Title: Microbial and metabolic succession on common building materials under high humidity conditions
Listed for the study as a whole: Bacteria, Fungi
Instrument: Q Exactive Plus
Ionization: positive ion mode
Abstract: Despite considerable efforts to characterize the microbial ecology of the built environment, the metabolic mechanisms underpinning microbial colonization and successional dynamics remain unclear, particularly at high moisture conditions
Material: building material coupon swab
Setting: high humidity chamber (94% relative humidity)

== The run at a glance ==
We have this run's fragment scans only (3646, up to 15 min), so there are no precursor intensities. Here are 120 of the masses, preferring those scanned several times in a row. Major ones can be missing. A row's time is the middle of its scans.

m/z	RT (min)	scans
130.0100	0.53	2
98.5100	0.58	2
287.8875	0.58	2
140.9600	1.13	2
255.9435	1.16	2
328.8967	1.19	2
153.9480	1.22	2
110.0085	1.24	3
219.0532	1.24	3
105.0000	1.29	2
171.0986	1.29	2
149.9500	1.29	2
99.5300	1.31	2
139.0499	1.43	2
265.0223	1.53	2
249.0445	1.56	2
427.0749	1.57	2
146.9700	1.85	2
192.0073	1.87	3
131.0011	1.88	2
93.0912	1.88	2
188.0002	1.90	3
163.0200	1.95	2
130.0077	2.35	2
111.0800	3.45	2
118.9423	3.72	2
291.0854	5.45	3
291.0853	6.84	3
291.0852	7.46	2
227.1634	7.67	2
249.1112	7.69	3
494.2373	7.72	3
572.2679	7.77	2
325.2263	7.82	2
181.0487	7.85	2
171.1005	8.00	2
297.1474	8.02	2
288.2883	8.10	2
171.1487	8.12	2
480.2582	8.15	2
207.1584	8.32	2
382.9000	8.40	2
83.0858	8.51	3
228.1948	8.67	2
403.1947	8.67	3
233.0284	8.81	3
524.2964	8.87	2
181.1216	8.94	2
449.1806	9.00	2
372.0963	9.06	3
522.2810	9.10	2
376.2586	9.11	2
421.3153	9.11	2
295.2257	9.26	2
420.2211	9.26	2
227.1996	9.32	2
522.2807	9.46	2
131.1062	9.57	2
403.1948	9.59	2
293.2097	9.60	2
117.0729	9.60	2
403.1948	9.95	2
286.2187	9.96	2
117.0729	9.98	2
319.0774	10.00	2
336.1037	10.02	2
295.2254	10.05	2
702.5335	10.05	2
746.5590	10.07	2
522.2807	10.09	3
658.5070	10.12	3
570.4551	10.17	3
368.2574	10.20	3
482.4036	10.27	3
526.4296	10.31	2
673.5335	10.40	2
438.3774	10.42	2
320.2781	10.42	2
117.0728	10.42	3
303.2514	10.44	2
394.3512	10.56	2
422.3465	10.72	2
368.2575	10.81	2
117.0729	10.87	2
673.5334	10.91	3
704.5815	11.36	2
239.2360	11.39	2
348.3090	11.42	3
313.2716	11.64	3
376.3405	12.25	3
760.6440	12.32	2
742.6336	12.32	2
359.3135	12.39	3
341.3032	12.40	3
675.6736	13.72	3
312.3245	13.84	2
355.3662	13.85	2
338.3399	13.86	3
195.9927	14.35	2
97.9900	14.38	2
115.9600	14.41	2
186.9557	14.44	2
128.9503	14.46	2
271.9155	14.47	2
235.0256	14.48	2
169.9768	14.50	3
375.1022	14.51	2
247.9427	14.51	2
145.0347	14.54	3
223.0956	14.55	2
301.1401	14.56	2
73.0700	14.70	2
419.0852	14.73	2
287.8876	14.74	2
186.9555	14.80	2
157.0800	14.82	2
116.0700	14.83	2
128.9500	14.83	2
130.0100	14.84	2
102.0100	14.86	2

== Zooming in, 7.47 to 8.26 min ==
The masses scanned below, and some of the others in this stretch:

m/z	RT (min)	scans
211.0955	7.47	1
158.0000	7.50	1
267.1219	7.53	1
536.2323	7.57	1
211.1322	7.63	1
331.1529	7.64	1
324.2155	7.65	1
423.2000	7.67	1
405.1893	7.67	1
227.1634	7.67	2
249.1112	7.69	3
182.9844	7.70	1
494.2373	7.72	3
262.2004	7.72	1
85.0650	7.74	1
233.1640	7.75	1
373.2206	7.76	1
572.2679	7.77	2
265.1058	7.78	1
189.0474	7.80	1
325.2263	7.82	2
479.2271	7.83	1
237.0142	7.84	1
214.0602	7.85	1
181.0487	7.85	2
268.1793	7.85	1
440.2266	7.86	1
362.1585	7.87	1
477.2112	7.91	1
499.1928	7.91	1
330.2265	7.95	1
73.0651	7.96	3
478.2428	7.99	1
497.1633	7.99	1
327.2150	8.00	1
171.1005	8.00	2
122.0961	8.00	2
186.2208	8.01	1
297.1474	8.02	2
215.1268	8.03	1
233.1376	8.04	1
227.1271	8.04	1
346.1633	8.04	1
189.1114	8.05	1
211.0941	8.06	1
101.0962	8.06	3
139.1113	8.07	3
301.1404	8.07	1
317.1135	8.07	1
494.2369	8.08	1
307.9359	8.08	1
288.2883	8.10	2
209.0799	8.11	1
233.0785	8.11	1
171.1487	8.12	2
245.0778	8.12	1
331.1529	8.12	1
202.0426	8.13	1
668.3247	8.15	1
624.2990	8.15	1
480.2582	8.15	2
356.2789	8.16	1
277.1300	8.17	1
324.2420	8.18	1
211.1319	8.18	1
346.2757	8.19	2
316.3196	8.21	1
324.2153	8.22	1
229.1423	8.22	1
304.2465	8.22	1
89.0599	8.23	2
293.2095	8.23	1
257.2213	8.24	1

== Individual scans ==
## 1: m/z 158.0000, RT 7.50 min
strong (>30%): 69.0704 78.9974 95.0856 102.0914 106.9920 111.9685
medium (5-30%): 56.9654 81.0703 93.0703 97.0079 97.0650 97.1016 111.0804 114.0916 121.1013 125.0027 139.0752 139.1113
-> No confident formula. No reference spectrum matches.

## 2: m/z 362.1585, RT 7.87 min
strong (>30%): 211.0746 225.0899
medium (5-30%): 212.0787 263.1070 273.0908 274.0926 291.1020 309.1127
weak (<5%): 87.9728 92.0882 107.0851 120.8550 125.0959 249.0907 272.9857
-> Likely formula C19H20O6 ([M+NH4]+, ion C19H24NO6+). Estimated probability 0.94.
Annotated peaks: 125.0959 C8H13O+; 211.0746 C14H11O2+; 225.0899 C15H13O2+; 249.0907 C17H13O2+; 263.1070 C18H15O2+; 273.0908 C19H13O2+; 291.1020 C19H15O3+; 309.1127 C19H17O4+ loss of 2 H2O + NH3
Candidates for C19H20O6 [M+NH4]+, with the chance of each: carpinontriol B, O=C1CCc2ccc(O)c(c2)-c2cc(ccc2O)CC(O)C(O)C1O (0.18); Carpinontriol A, O=C1CC(O)C(O)Cc2ccc(O)c(c2)-c2cc(ccc2O)CC1O (0.08); O=C1CC(O)Cc2ccc(O)c(c2)-c2cc(ccc2O)CC(O)C1O (0.08); not listed (0.66)

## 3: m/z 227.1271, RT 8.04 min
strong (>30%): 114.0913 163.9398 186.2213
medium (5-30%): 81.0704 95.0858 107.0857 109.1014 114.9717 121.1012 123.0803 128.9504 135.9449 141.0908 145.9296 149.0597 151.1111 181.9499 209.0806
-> Likely formula C12H18O4 ([M+H]+, ion C12H19O4+). Much of the strong signal is not assigned to this ion.

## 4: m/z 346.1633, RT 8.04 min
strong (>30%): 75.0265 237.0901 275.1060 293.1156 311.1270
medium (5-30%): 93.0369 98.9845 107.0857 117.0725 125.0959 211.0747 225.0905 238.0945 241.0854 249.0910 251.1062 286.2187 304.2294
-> Likely formula C19H20O5 ([M+NH4]+, ion C19H24NO5+). Estimated probability 0.98. Class: Diarylheptanoids.
Annotated peaks: 107.0857 C8H11+; 125.0959 C8H13O+; 211.0747 C14H11O2+; 225.0905 C15H13O2+; 237.0901 C16H13O2+; 241.0854 C15H13O3+; 249.0910 C17H13O2+; 251.1062 C17H15O2+; 275.1060 C19H15O2+; 293.1156 C19H17O3+ loss of 2 H2O + NH3; 311.1270 C19H19O4+ loss of H2O + NH3

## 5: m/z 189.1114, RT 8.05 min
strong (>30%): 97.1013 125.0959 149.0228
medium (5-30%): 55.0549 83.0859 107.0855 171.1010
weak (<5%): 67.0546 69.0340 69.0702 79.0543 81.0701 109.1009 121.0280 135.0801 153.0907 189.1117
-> [M+H]+ of C9H16O4; best candidate, uncertain: Azelaic acid, O=C(O)CCCCCCCC(=O)O. Much of the strong signal is not assigned to this ion.

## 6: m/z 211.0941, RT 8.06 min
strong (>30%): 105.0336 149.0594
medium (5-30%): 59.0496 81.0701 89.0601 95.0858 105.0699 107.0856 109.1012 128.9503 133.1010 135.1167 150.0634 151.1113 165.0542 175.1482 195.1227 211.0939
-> Elutes with scan 5, and the two masses fit one molecule, C9H16O4, as [M+H]+ there and [M+Na]+ here. Without that clue: [M+H]+ of C11H14O4; best candidate, uncertain: 2-(2-Hydroxyethoxy)ethyl benzoate, O=C(OCCOCCO)c1ccccc1. Estimated probability 0.64.
Annotated peaks: 59.0496 C3H7O+; 81.0701 C6H9+; 89.0601 C4H9O2+; 95.0858 C7H11+; 105.0336 C7H5O+; 105.0699 C8H9+; 107.0856 C8H11+; 109.1012 C8H13+; 133.1010 C10H13+ loss of CH2O4; 149.0594 C9H9O2+ loss of C2H6O2; 165.0542 C9H9O3+ loss of C2H6O; 211.0939 C11H15O4+ precursor
Candidates for C11H14O4 [M+H]+, with the chance of each: 2-(2-Hydroxyethoxy)ethyl benzoate, O=C(OCCOCCO)c1ccccc1 (0.64); not listed (0.36)

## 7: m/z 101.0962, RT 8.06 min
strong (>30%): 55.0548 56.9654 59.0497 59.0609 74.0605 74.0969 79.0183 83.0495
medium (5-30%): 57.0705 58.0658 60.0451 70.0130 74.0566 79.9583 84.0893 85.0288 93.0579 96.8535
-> Tentative composition C6H13O+. This scan alone may not settle the call. Much of the strong signal is not assigned to this ion.

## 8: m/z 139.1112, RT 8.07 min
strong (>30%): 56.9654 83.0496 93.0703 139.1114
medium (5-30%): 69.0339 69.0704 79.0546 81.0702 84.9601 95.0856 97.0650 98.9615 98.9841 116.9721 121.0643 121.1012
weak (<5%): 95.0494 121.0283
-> Ion formula C9H15O+; adduct and structure open. Estimated probability 1.00.
Annotated peaks: 69.0339 C4H5O+ loss of C5H10; 69.0704 C5H9+ loss of C4H6O; 79.0546 C6H7+ loss of C3H8O; 81.0702 C6H9+ loss of C3H6O; 83.0496 C5H7O+ loss of C4H8; 93.0703 C7H9+ loss of C2H6O; 95.0494 C6H7O+ loss of C3H8; 95.0856 C7H11+ loss of C2H4O; 97.0650 C6H9O+ loss of C3H6; 121.1012 C9H13+ loss of H2O; 139.1114 C9H15O+ precursor

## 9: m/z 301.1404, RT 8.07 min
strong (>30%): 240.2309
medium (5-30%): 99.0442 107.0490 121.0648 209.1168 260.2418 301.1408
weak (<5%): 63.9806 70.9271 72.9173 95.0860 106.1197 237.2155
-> Tentative composition C16H22NaO4+. This scan alone may not settle the call. Much of the strong signal is not assigned to this ion.

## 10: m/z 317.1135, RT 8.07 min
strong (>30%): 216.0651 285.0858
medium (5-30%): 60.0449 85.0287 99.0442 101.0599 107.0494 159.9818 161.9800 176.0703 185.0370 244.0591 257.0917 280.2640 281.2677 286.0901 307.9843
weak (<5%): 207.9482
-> Neutral losses: C2H4O2 to 257.0917. Small ions: 107.0494 C7H7O+, 85.0287 C4H5O2+, 60.0449 C2H6NO+. No confident formula. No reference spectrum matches.

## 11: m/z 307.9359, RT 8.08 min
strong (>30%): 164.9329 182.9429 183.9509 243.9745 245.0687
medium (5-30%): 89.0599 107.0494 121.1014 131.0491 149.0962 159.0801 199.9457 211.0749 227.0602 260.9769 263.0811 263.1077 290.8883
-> Reads as inorganic or metal-containing ion. Estimated probability 0.80.

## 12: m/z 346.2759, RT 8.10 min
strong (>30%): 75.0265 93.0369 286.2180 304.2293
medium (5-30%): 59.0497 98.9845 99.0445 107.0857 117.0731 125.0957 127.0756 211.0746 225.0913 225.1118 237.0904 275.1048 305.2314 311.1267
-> Neutral losses: C3H6 to 304.2293. Small ions: 127.0756 C7H11O2+, 107.0857 C8H11+, 99.0445 C5H7O2+, 59.0497 C3H7O+. Tentative formulas, best first: C19H40NO2S+, score 0.09. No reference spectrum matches.

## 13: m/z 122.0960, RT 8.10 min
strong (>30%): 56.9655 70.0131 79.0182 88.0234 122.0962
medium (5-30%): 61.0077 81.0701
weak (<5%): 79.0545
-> Ion formula C8H12N+; adduct and structure open. This scan alone may not settle the call. Much of the strong signal is not assigned to this ion.

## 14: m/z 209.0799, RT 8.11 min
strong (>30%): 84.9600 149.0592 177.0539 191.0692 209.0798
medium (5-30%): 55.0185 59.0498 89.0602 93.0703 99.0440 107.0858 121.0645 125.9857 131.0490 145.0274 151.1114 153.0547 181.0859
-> Ion formula C11H13O4+; adduct and structure open. Estimated probability 1.00.
Annotated peaks: 55.0185 C3H3O+; 59.0498 C3H7O+; 89.0602 C4H9O2+; 93.0703 C7H9+; 99.0440 C5H7O2+; 107.0858 C8H11+; 121.0645 C8H9O+ loss of C3H4O3; 131.0490 C9H7O+ loss of C2H6O3; 145.0274 C9H5O2+; 149.0592 C9H9O2+ loss of C2H4O2; 153.0547 C8H9O3+ loss of C3H4O; 177.0539 C10H9O3+ loss of CH4O; 181.0859 C10H13O3+ loss of CO; 191.0692 C11H11O3+ loss of H2O; 209.0798 C11H13O4+ precursor
Candidates for C11H12O4 [M+H]+, with the chance of each: Sinapaldehyde, COc1cc(C=CC=O)cc(OC)c1O (0.19); Methyl ferulate, COC(=O)C=Cc1ccc(O)c(OC)c1 (0.06); not listed (0.75)

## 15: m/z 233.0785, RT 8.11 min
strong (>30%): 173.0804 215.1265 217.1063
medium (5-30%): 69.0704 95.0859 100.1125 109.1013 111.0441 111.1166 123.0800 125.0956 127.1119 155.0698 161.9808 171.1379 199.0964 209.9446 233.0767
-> Tentative composition C13H13O4+. This scan alone may not settle the call. Much of the strong signal is not assigned to this ion.

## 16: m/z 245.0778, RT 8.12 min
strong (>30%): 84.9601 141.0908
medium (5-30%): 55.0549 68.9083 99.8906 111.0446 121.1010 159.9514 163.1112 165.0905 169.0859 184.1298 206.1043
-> Likely formula C12H14O4 ([M+Na]+, ion C12H14NaO4+). This scan alone may not settle the call. Estimated probability 0.72.
Annotated peaks: 55.0549 C4H7+; 111.0446 C6H7O2+; 121.1010 C9H13+; 141.0908 C8H13O2+; 165.0905 C10H13O2+ loss of C2HNaO2; 169.0859 C9H13O3+ loss of C3HNaO

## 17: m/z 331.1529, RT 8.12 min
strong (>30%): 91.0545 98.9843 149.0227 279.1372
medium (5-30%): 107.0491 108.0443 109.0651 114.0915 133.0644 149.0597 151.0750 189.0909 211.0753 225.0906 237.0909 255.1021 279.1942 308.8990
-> Tentative composition C19H23O5+. Estimated probability 0.65.
Annotated peaks: 91.0545 C7H7+; 107.0491 C7H7O+; 109.0651 C7H9O+; 133.0644 C9H9O+; 149.0227 C8H5O3+; 149.0597 C9H9O2+; 151.0750 C9H11O2+; 189.0909 C12H13O2+; 211.0753 C14H11O2+; 225.0906 C15H13O2+; 237.0909 C16H13O2+; 255.1021 C16H15O3+ loss of C3H8O2

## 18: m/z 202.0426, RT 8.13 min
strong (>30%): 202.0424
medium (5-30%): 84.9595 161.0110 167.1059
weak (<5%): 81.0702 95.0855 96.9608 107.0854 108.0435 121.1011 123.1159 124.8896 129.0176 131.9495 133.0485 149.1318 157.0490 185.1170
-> No confident formula. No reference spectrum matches.

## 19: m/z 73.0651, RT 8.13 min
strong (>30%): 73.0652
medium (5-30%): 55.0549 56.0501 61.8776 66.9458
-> Tentative composition C4H9O+. May be an in-source fragment.

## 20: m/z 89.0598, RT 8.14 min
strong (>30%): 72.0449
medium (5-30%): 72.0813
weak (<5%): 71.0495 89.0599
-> Tentative composition C4H9O2+. Much of the strong signal is not assigned to this ion.

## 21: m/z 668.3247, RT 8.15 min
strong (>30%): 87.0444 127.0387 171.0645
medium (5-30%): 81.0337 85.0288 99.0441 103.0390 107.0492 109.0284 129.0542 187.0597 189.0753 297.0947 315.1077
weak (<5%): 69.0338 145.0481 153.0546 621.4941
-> Tentative composition C33H50NO13+. Estimated probability 0.51.
Annotated peaks: 69.0338 C4H5O+; 81.0337 C5H5O+; 85.0288 C4H5O2+; 87.0444 C4H7O2+; 99.0441 C5H7O2+; 103.0390 C4H7O3+; 107.0492 C7H7O+; 109.0284 C6H5O2+; 127.0387 C6H7O3+; 129.0542 C6H9O3+; 171.0645 C8H11O4+; 187.0597 C8H11O5+; 189.0753 C8H13O5+; 297.0947 C14H17O7+; 315.1077 C14H19O8+

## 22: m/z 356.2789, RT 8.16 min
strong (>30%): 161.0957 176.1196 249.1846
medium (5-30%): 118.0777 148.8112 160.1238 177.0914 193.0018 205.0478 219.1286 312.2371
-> Tentative composition C20H38NO4+. Estimated probability 0.78.
Annotated peaks: 118.0777 C9H10+•; 161.0957 C11H13O+; 176.1196 C12H16O+•; 177.0914 C11H13O2+

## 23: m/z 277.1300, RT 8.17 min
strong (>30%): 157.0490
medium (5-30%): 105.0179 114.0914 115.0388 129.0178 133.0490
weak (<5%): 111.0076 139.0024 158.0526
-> Small ions: 115.0388 C5H7O3+. No confident formula. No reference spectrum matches.

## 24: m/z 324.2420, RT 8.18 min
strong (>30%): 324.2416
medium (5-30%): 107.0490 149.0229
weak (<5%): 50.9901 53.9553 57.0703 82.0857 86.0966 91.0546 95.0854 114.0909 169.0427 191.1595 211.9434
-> Small ions: 91.0546 C7H7+, 86.0966 C5H12N+, 57.0703 C4H9+. No confident formula. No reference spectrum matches.

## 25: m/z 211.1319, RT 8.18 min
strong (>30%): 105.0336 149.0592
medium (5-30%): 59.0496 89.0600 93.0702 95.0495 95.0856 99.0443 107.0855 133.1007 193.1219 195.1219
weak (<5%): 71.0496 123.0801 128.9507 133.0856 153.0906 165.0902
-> Likely formula C12H18O3 ([M+H]+, ion C12H19O3+). Estimated probability 0.86.
Annotated peaks: 59.0496 C3H7O+; 71.0496 C4H7O+; 93.0702 C7H9+; 95.0495 C6H7O+; 95.0856 C7H11+; 99.0443 C5H7O2+; 105.0336 C7H5O+; 107.0855 C8H11+; 123.0801 C8H11O+ loss of C4H8O2; 133.1007 C10H13+ loss of C2H6O3; 149.0592 C9H9O2+; 153.0906 C9H13O2+ loss of C3H6O; 165.0902 C10H13O2+ loss of C2H6O; 193.1219 C12H17O2+ loss of H2O

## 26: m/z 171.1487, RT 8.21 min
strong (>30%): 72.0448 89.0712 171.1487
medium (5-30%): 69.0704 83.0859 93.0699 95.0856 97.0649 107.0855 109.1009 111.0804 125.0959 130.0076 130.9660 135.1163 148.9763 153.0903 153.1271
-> [M+H]+ of C9H18N2O; a weak lead is 3-Cyclohexyl-1,1-dimethylurea, CN(C)C(=O)NC1CCCCC1 or something close to it. Estimated probability 0.53.
Annotated peaks: 69.0704 C5H9+; 72.0448 C3H6NO+ loss of C6H13N; 83.0859 C6H11+ loss of C3H8N2O; 89.0712 C3H9N2O+ loss of C6H10; 93.0699 C7H9+; 95.0856 C7H11+ loss of C2H8N2O; 97.0649 C6H9O+ loss of C3H10N2; 107.0855 C8H11+; 109.1009 C8H13+ loss of CH6N2O; 111.0804 C7H11O+ loss of C2H8N2; 125.0959 C8H13O+ loss of CH6N2; 171.1487 C9H19N2O+ precursor
Candidates for C9H18N2O [M+H]+, with the chance of each: 3-Cyclohexyl-1,1-dimethylurea, CN(C)C(=O)NC1CCCCC1 (0.41); not listed (0.59)

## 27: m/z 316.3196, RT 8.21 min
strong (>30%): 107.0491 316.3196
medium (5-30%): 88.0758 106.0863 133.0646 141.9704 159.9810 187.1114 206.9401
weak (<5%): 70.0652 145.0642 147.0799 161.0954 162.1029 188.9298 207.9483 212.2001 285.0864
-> Ion formula C19H42NO2+; adduct and structure open.

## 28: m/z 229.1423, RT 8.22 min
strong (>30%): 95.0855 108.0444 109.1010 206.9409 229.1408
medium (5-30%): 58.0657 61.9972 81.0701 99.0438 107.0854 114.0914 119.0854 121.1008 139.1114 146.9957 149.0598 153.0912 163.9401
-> Small ions: 121.1008 C9H13+, 109.1010 C8H13+, 107.0854 C8H11+, 95.0855 C7H11+, 81.0701 C6H9+, 58.0657 C3H8N+. No confident formula. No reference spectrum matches.

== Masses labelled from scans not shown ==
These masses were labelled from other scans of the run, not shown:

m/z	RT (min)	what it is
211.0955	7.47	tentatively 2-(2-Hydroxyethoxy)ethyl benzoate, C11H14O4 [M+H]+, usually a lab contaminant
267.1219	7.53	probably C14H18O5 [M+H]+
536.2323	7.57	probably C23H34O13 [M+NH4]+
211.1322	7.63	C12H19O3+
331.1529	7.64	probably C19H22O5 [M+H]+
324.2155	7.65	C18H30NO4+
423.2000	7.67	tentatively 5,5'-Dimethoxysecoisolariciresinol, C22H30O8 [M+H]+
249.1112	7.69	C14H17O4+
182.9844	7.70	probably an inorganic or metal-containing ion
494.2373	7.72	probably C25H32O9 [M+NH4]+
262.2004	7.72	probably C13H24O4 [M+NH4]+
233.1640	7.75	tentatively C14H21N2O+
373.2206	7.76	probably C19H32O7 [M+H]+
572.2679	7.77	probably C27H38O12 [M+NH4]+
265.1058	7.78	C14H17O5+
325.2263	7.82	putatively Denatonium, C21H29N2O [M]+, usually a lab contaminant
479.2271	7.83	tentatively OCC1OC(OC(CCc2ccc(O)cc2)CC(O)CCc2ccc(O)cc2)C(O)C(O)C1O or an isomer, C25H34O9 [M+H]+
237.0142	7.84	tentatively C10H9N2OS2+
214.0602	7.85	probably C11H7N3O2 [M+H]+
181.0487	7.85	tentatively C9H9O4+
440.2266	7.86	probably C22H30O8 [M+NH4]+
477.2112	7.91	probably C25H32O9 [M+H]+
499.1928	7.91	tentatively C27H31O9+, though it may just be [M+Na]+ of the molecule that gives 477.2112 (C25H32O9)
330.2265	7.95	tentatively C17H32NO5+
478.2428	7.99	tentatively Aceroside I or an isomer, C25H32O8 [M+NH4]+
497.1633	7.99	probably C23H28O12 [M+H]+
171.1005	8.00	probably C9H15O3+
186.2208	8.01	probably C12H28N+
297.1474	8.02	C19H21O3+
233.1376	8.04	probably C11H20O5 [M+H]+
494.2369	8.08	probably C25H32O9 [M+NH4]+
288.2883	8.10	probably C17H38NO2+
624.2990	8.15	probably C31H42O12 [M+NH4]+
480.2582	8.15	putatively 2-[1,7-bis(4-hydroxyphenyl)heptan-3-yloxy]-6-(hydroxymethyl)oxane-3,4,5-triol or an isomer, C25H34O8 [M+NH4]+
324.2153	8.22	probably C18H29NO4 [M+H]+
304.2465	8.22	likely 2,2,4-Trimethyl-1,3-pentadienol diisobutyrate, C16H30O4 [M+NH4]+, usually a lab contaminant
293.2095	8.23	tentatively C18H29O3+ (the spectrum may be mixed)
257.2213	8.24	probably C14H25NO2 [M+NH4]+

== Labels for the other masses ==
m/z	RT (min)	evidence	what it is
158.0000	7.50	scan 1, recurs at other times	unlabelled (perhaps background, or a peak's tail)
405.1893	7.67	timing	probably [M+H-H2O]+ of the molecule that gives 423.2000 (tentatively 5,5'-Dimethoxysecoisolariciresinol)
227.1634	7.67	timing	probably [M+H-H2O]+ of the molecule that gives 262.2004 (C13H24O4)
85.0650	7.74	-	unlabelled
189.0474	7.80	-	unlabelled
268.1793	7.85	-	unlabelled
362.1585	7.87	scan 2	probably C19H20O6 [M+NH4]+
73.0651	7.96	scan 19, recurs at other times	tentatively C4H9O+ (perhaps background, or a peak's tail)
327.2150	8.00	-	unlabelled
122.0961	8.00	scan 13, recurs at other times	probably C8H12N+ (the spectrum may be mixed) (perhaps background, or a peak's tail)
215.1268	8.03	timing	probably [M+H-H2O]+ of the molecule that gives 233.1376 (C11H20O5)
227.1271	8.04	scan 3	probably C12H18O4 [M+H]+ (the spectrum may be mixed)
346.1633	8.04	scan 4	probably C19H20O5 [M+NH4]+
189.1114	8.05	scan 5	tentatively Azelaic acid, C9H16O4 [M+H]+ (the spectrum may be mixed)
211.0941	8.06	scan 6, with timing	tentatively 2-(2-Hydroxyethoxy)ethyl benzoate, C11H14O4 [M+H]+, usually a lab contaminant, though it may just be [M+Na]+ of the molecule that gives 189.1114 (tentatively Azelaic acid)
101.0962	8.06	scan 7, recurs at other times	tentatively C6H13O+ (the spectrum may be mixed) (perhaps background, or a peak's tail)
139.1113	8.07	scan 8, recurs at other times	C9H15O+ (perhaps background, or a peak's tail)
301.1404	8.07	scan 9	tentatively C16H22NaO4+ (the spectrum may be mixed)
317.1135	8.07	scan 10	unlabelled
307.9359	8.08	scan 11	probably an inorganic or metal-containing ion
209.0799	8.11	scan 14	C11H13O4+
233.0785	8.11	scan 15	tentatively C13H13O4+ (the spectrum may be mixed)
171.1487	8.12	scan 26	tentatively 3-Cyclohexyl-1,1-dimethylurea or an isomer, C9H18N2O [M+H]+
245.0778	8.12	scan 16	probably C12H14O4 [M+Na]+
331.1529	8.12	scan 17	tentatively C19H23O5+
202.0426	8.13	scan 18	unlabelled
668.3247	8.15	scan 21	tentatively C33H50NO13+
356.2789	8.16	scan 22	tentatively C20H38NO4+
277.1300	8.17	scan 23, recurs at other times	unlabelled (perhaps background, or a peak's tail)
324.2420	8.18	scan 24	unlabelled
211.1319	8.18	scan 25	probably C12H18O3 [M+H]+
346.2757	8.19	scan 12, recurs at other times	unlabelled (perhaps background, or a peak's tail)
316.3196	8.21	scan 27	probably C19H42NO2+
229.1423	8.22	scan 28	unlabelled
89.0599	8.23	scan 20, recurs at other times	tentatively C4H9O2+ (the spectrum may be mixed) (perhaps background, or a peak's tail)

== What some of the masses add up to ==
- At 7.67 min, 2 masses probably come from one molecule, tentatively 5,5'-Dimethoxysecoisolariciresinol (C22H30O8): 423.2000 [M+H]+ and 405.1893 [M+H-H2O]+.
- At 7.72 min, 2 masses probably come from one molecule, C13H24O4: 262.2004 [M+NH4]+ and 227.1634 [M+H-H2O]+.
- At 8.04 min, 2 masses probably come from one molecule, C11H20O5: 233.1376 [M+H]+ and 215.1268 [M+H-H2O]+.